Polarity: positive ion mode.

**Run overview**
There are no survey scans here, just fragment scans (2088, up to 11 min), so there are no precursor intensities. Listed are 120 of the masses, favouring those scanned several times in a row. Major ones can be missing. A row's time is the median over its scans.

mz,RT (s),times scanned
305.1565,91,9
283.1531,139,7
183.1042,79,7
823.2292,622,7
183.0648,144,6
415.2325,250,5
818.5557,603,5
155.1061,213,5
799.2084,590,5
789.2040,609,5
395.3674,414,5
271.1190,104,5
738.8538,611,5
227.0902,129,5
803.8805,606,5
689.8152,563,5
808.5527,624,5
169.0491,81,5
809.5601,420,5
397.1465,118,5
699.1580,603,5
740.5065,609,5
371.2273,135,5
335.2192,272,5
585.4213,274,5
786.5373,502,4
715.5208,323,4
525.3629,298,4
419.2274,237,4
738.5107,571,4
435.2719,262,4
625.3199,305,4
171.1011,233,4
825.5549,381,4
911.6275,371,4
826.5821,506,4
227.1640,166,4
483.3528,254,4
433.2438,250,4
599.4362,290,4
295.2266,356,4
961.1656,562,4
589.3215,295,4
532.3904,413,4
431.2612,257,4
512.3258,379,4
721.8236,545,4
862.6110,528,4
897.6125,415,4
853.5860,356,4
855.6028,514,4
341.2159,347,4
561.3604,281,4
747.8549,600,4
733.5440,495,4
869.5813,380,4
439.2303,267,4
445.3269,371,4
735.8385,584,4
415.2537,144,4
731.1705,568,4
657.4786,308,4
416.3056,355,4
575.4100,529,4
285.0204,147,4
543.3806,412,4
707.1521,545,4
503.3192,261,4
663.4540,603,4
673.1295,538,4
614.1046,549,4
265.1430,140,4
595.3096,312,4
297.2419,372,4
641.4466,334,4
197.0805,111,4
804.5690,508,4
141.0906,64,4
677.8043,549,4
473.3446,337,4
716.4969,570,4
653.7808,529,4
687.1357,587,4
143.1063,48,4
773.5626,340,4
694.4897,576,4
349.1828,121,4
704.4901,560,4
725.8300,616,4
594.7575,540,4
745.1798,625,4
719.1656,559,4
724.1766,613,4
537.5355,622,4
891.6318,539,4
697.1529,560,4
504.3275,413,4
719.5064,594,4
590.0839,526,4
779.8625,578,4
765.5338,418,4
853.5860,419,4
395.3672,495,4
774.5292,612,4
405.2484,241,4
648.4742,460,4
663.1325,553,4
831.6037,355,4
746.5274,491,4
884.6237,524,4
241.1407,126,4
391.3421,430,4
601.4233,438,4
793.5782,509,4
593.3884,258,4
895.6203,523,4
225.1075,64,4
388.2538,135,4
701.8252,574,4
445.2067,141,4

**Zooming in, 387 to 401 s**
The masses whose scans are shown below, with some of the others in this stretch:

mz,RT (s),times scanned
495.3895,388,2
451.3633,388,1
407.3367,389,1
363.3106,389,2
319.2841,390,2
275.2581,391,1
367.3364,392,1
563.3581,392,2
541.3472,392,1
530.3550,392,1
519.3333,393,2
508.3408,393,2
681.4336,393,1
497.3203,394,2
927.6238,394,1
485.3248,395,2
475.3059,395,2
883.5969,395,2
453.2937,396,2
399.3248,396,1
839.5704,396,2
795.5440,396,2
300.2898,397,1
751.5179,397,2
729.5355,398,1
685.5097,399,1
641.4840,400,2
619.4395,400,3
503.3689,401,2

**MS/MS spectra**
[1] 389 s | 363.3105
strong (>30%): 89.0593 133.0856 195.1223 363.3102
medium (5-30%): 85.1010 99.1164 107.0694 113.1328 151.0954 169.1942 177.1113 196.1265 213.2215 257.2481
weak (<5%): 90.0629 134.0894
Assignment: Tentatively 3,6,9,12-Tetraoxatetracosan-1-ol, CCCCCCCCCCCCOCCOCCOCCOCCO or a related isomer (C20H42O5, [M+H]+). (p = 0.58). Class: Organooxygen compounds.
Chance of each structure for C20H42O5 [M+H]+: 3,6,9,12-Tetraoxatetracosan-1-ol, CCCCCCCCCCCCOCCOCCOCCOCCO: 0.41; something else: 0.59
Fragment ions: 363.3102: C20H43O5+ precursor; 257.2481: C16H33O2+; 213.2215: C14H29O+; 195.1223: C8H19O5+; 169.1942: C12H25+; 151.0954: C6H15O4+; 113.1328: C8H17+; 107.0694: C4H11O3+; 99.1164: C7H15+; 85.1010: C6H13+

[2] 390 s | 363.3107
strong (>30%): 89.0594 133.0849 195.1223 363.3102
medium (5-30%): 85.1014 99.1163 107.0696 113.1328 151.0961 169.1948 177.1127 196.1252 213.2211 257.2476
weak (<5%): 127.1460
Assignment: Tentatively 3,6,9,12-Tetraoxatetracosan-1-ol, CCCCCCCCCCCCOCCOCCOCCOCCO or a related isomer (C20H42O5, [M+H]+). (p = 0.58). Class: Organooxygen compounds.
Chance of each structure for C20H42O5 [M+H]+: 3,6,9,12-Tetraoxatetracosan-1-ol, CCCCCCCCCCCCOCCOCCOCCOCCO: 0.41; something else: 0.59
Fragment ions: 363.3102: C20H43O5+ precursor; 257.2476: C16H33O2+; 213.2211: C14H29O+; 195.1223: C8H19O5+; 169.1948: C12H25+; 151.0961: C6H15O4+; 113.1328: C8H17+; 107.0696: C4H11O3+; 99.1163: C7H15+; 85.1014: C6H13+

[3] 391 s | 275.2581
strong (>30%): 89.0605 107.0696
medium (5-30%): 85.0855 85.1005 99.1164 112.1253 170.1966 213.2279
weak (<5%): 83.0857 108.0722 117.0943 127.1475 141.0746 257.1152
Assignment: Best ion formula, uncertain: C16H35O3+. A better scan would help confirm this. (p = 0.69).
Chance of each structure for C16H34O3 [M+H]+: 2-(2-dodecoxyethoxy)ethanol, CCCCCCCCCCCCOCCOCCO: 0.21; something else: 0.79
Fragment ions: 127.1475: C9H19+; 107.0696: C4H11O3+; 99.1164: C7H15+; 85.1005: C6H13+; 83.0857: C6H11+

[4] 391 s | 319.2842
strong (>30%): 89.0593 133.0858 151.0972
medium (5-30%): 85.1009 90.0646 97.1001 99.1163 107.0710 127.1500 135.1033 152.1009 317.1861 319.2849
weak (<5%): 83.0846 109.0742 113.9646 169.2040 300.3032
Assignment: Likely formula C18H38O4 ([M+H]+, ion C18H39O4+). A better scan would help confirm this. (p = 0.78).
Fragment ions: 319.2849: C18H39O4+ precursor; 107.0710: C4H11O3+; 99.1163: C7H15+; 97.1001: C7H13+; 85.1009: C6H13+; 83.0846: C6H11+

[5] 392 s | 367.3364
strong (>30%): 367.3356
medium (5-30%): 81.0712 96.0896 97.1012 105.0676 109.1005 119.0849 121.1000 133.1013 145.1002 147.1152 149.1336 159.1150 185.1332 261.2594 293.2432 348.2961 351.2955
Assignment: The ion is C27H43+.

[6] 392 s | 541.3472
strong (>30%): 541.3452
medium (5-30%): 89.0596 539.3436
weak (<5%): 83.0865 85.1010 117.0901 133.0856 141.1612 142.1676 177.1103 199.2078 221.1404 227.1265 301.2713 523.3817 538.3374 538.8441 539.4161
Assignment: Low-mass fragments fit 133.0856 C6H13O3+, 89.0596 C4H9O2+, 85.1010 C6H13+. Often a marker: 133.0856 (polyethylene glycol unit), 89.0596 (polyethylene glycol unit); isomers are possible.

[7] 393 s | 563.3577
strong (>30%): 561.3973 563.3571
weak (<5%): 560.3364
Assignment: Best ion formula, uncertain: C30H52NaO8+. This ion alone may not settle the call. Much of the strong signal is not assigned to this ion.

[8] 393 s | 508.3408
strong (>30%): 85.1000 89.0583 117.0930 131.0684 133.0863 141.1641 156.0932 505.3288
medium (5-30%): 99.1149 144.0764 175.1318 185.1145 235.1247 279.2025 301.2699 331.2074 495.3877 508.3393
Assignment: Low-mass fragments fit 144.0764 C5H10N3O2+, 141.1641 C10H21+, 133.0863 C6H13O3+. Often a marker: 133.0863 (polyethylene glycol unit); isomers are possible.

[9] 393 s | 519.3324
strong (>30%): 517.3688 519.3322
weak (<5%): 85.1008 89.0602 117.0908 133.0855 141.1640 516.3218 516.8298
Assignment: Low-mass fragments fit 141.1640 C10H21+, 133.0855 C6H13O3+, 117.0908 C6H13O2+, 89.0602 C4H9O2+, 85.1008 C6H13+.

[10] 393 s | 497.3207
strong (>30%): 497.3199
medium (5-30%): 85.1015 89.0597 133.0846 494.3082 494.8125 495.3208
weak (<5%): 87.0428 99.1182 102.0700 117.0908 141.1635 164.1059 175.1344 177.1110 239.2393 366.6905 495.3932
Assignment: Low-mass fragments fit 141.1635 C10H21+, 117.0908 C6H13O2+, 89.0597 C4H9O2+, 85.1015 C6H13+. Often a marker: 89.0597 (polyethylene glycol unit); isomers are possible.

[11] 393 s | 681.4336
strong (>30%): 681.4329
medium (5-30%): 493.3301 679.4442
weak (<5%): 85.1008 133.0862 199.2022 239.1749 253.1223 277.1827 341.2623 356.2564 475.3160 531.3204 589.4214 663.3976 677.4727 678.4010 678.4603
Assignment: Low-mass fragments fit 133.0862 C6H13O3+, 85.1008 C6H13+. Often a marker: 133.0862 (polyethylene glycol unit); isomers are possible.

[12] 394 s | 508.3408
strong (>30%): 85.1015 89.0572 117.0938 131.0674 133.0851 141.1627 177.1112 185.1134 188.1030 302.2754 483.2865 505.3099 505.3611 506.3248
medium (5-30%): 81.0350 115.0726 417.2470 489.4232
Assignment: Low-mass fragments fit 85.1015 C6H13+.

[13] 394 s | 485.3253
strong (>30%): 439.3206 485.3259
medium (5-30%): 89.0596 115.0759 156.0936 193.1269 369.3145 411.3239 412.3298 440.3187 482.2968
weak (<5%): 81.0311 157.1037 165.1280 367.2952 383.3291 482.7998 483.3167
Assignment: Likely formula C30H44O5 ([M+H]+, ion C30H45O5+). (p = 0.76).
Fragment ions: 485.3259: C30H45O5+ precursor; 439.3206: C29H43O3+; 411.3239: C28H43O2+; 383.3291: C27H43O+; 369.3145: C26H41O+; 165.1280: C11H17O+; 156.0936: C12H12+•; 115.0759: C6H11O2+

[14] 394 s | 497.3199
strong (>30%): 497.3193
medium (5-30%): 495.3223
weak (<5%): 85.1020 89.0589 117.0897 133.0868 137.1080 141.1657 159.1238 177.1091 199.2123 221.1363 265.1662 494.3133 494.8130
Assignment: Low-mass fragments fit 159.1238 C6H15N4O+, 89.0589 C4H9O2+. Often a marker: 89.0589 (polyethylene glycol unit); isomers are possible.

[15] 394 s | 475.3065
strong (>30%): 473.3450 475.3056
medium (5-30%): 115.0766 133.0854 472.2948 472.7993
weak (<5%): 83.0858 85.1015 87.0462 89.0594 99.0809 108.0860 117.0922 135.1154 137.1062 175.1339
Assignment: Low-mass fragments fit 99.0809 C6H11O+, 89.0594 C4H9O2+, 85.1015 C6H13+, 83.0858 C6H11+.

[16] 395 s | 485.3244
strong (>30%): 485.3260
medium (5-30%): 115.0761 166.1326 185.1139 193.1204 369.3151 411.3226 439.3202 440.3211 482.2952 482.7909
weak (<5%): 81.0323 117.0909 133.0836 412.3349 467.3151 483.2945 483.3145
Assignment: The ion is C30H45O5+. A better scan would help confirm this.

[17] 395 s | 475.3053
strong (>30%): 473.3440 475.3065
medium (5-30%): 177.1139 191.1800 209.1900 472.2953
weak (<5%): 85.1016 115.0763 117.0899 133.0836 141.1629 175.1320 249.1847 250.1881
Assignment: Low-mass fragments fit 141.1629 C10H21+, 85.1016 C6H13+.

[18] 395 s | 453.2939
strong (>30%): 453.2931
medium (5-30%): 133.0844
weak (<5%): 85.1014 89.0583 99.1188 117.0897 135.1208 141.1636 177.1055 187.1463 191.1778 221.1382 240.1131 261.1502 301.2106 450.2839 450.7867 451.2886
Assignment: Low-mass fragments fit 141.1636 C10H21+, 85.1014 C6H13+.

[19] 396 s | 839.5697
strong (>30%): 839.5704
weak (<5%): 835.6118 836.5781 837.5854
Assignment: Best ion formula, uncertain: C41H84NaO15+. This ion alone may not settle the call.

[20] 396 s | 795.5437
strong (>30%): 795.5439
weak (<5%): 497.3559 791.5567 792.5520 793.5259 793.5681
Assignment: Best ion formula, uncertain: C39H80NaO14+. This ion alone may not settle the call.

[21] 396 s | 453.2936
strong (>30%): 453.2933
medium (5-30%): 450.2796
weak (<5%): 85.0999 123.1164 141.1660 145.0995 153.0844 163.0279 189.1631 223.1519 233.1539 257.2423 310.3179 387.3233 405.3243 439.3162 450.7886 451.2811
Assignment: Low-mass fragments fit 123.1164 C9H15+.

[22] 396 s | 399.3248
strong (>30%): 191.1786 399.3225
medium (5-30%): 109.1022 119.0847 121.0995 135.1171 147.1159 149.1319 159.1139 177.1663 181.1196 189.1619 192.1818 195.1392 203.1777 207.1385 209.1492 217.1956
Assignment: Low-mass fragments fit 149.1319 C11H17+, 147.1159 C11H15+, 135.1171 C10H15+, 119.0847 C9H11+.

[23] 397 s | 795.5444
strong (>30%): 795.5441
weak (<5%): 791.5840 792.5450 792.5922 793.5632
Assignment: Best ion formula, uncertain: C39H80NaO14+. This ion alone may not settle the call.

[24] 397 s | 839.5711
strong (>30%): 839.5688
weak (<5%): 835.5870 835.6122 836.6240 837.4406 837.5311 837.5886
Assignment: Best ion formula, uncertain: C41H84NaO15+. This ion alone may not settle the call.

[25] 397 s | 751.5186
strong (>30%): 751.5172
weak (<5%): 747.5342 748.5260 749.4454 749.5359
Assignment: Best ion formula, uncertain: C37H76NaO13+. This ion alone may not settle the call.

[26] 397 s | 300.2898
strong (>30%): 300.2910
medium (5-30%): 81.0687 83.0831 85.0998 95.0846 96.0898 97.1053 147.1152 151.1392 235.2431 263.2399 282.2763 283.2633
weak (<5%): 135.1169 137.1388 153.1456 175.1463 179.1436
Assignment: Losses from the precursor: NH3 to 283.2633.

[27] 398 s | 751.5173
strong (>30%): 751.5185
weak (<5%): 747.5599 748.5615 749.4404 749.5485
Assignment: The ion is C37H76NaO13+. This ion alone may not settle the call.

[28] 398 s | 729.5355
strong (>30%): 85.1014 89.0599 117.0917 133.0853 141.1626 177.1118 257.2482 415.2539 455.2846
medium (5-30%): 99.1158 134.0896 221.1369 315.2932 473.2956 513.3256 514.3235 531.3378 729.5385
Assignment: Likely formula C37H76O13 ([M+H]+, ion C37H77O13+). (p = 0.86).
Chance of each structure for C37H76O13 [M+H]+: CCCCCCCCCCOCC(C)OCC(C)OCC(C)OCCOCCOCCOCCOCCOCCOCCOCCOCCO (in silico): 0.12; CCCCCCCCCCCCCOCCOCCOCCOCCOCCOCCOCCOCCOCCOCCOCCOCCO: 0.08; something else: 0.80
Fragment ions: 729.5385: C37H77O13+ precursor; 531.3378: C24H51O12+; 513.3256: C24H49O11+; 473.2956: C21H45O11+; 455.2846: C21H43O10+; 415.2539: C18H39O10+; 257.2482: C16H33O2+; 177.1118: C8H17O4+; 141.1626: C10H21+; 133.0853: C6H13O3+; 117.0917: C6H13O2+; 99.1158: C7H15+; 89.0599: C4H9O2+; 85.1014: C6H13+

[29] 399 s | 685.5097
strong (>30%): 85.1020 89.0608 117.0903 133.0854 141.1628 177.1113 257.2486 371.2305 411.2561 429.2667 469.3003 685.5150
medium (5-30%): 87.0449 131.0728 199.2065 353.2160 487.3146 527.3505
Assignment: Best ion formula, uncertain: C35H73O12+. A better scan would help confirm this. (p = 0.73).
Chance of each structure for C35H72O12 [M+H]+: CCCCCCCCCCCCCOCCOCCOCCOCCOCCOCCOCCOCCOCCOCCOCCO: 0.24; something else: 0.76
Fragment ions: 685.5150: C35H73O12+ precursor; 469.3003: C22H45O10+; 429.2667: C19H41O10+; 353.2160: C16H33O8+; 177.1113: C8H17O4+; 141.1628: C10H21+; 133.0854: C6H13O3+; 117.0903: C6H13O2+; 85.1020: C6H13+

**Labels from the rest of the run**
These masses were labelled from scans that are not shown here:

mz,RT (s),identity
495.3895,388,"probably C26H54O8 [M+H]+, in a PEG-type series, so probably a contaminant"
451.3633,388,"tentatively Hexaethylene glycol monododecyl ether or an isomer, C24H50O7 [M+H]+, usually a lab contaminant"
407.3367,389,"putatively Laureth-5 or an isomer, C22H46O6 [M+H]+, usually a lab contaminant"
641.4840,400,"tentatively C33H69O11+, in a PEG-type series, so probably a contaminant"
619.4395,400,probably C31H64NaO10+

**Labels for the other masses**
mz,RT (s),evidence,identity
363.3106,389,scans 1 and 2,"tentatively 3,6,9,12-Tetraoxatetracosan-1-ol or an isomer, C20H42O5 [M+H]+, usually a lab contaminant"
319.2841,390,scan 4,"probably C18H38O4 [M+H]+, in a PEG-type series, so probably a contaminant"
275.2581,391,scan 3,"tentatively C16H35O3+, in a PEG-type series, so probably a contaminant"
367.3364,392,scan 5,probably C27H43+
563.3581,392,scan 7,tentatively C30H52NaO8+ (the spectrum may be mixed)
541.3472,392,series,"probably a PEG-type polymer or detergent, one of a series 44.026 Da apart in neutral mass"
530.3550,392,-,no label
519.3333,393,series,"probably a PEG-type polymer or detergent, one of a series 44.026 Da apart in neutral mass"
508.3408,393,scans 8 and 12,no label
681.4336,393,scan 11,no label
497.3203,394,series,"probably a PEG-type polymer or detergent, one of a series 44.026 Da apart in neutral mass"
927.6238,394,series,"probably a PEG-type polymer or detergent, one of a series 44.026 Da apart in neutral mass"
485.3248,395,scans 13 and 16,probably C30H44O5 [M+H]+
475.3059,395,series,"probably a PEG-type polymer or detergent, one of a series 44.026 Da apart in neutral mass"
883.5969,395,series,"probably a PEG-type polymer or detergent, one of a series 44.026 Da apart in neutral mass"
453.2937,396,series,"probably a PEG-type polymer or detergent, one of a series 44.026 Da apart in neutral mass"
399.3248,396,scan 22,no label
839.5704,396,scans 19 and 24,"tentatively C41H84NaO15+, in a PEG-type series, so probably a contaminant"
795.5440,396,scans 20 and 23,"tentatively C39H80NaO14+, in a PEG-type series, so probably a contaminant"
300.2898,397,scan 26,no label
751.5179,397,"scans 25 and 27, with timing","probably [M+Na]+ of the molecule that gives 729.5355 (C37H76O13), in a PEG-type series, so probably a contaminant"
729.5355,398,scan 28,"probably C37H76O13 [M+H]+, in a PEG-type series, so probably a contaminant"
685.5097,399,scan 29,"tentatively C35H73O12+, in a PEG-type series, so probably a contaminant"
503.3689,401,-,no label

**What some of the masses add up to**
- At 398 s, 2 masses probably come from one molecule, C37H76O13, in a PEG-type series, so probably a contaminant: 729.5355 [M+H]+ and 751.5179 [M+Na]+.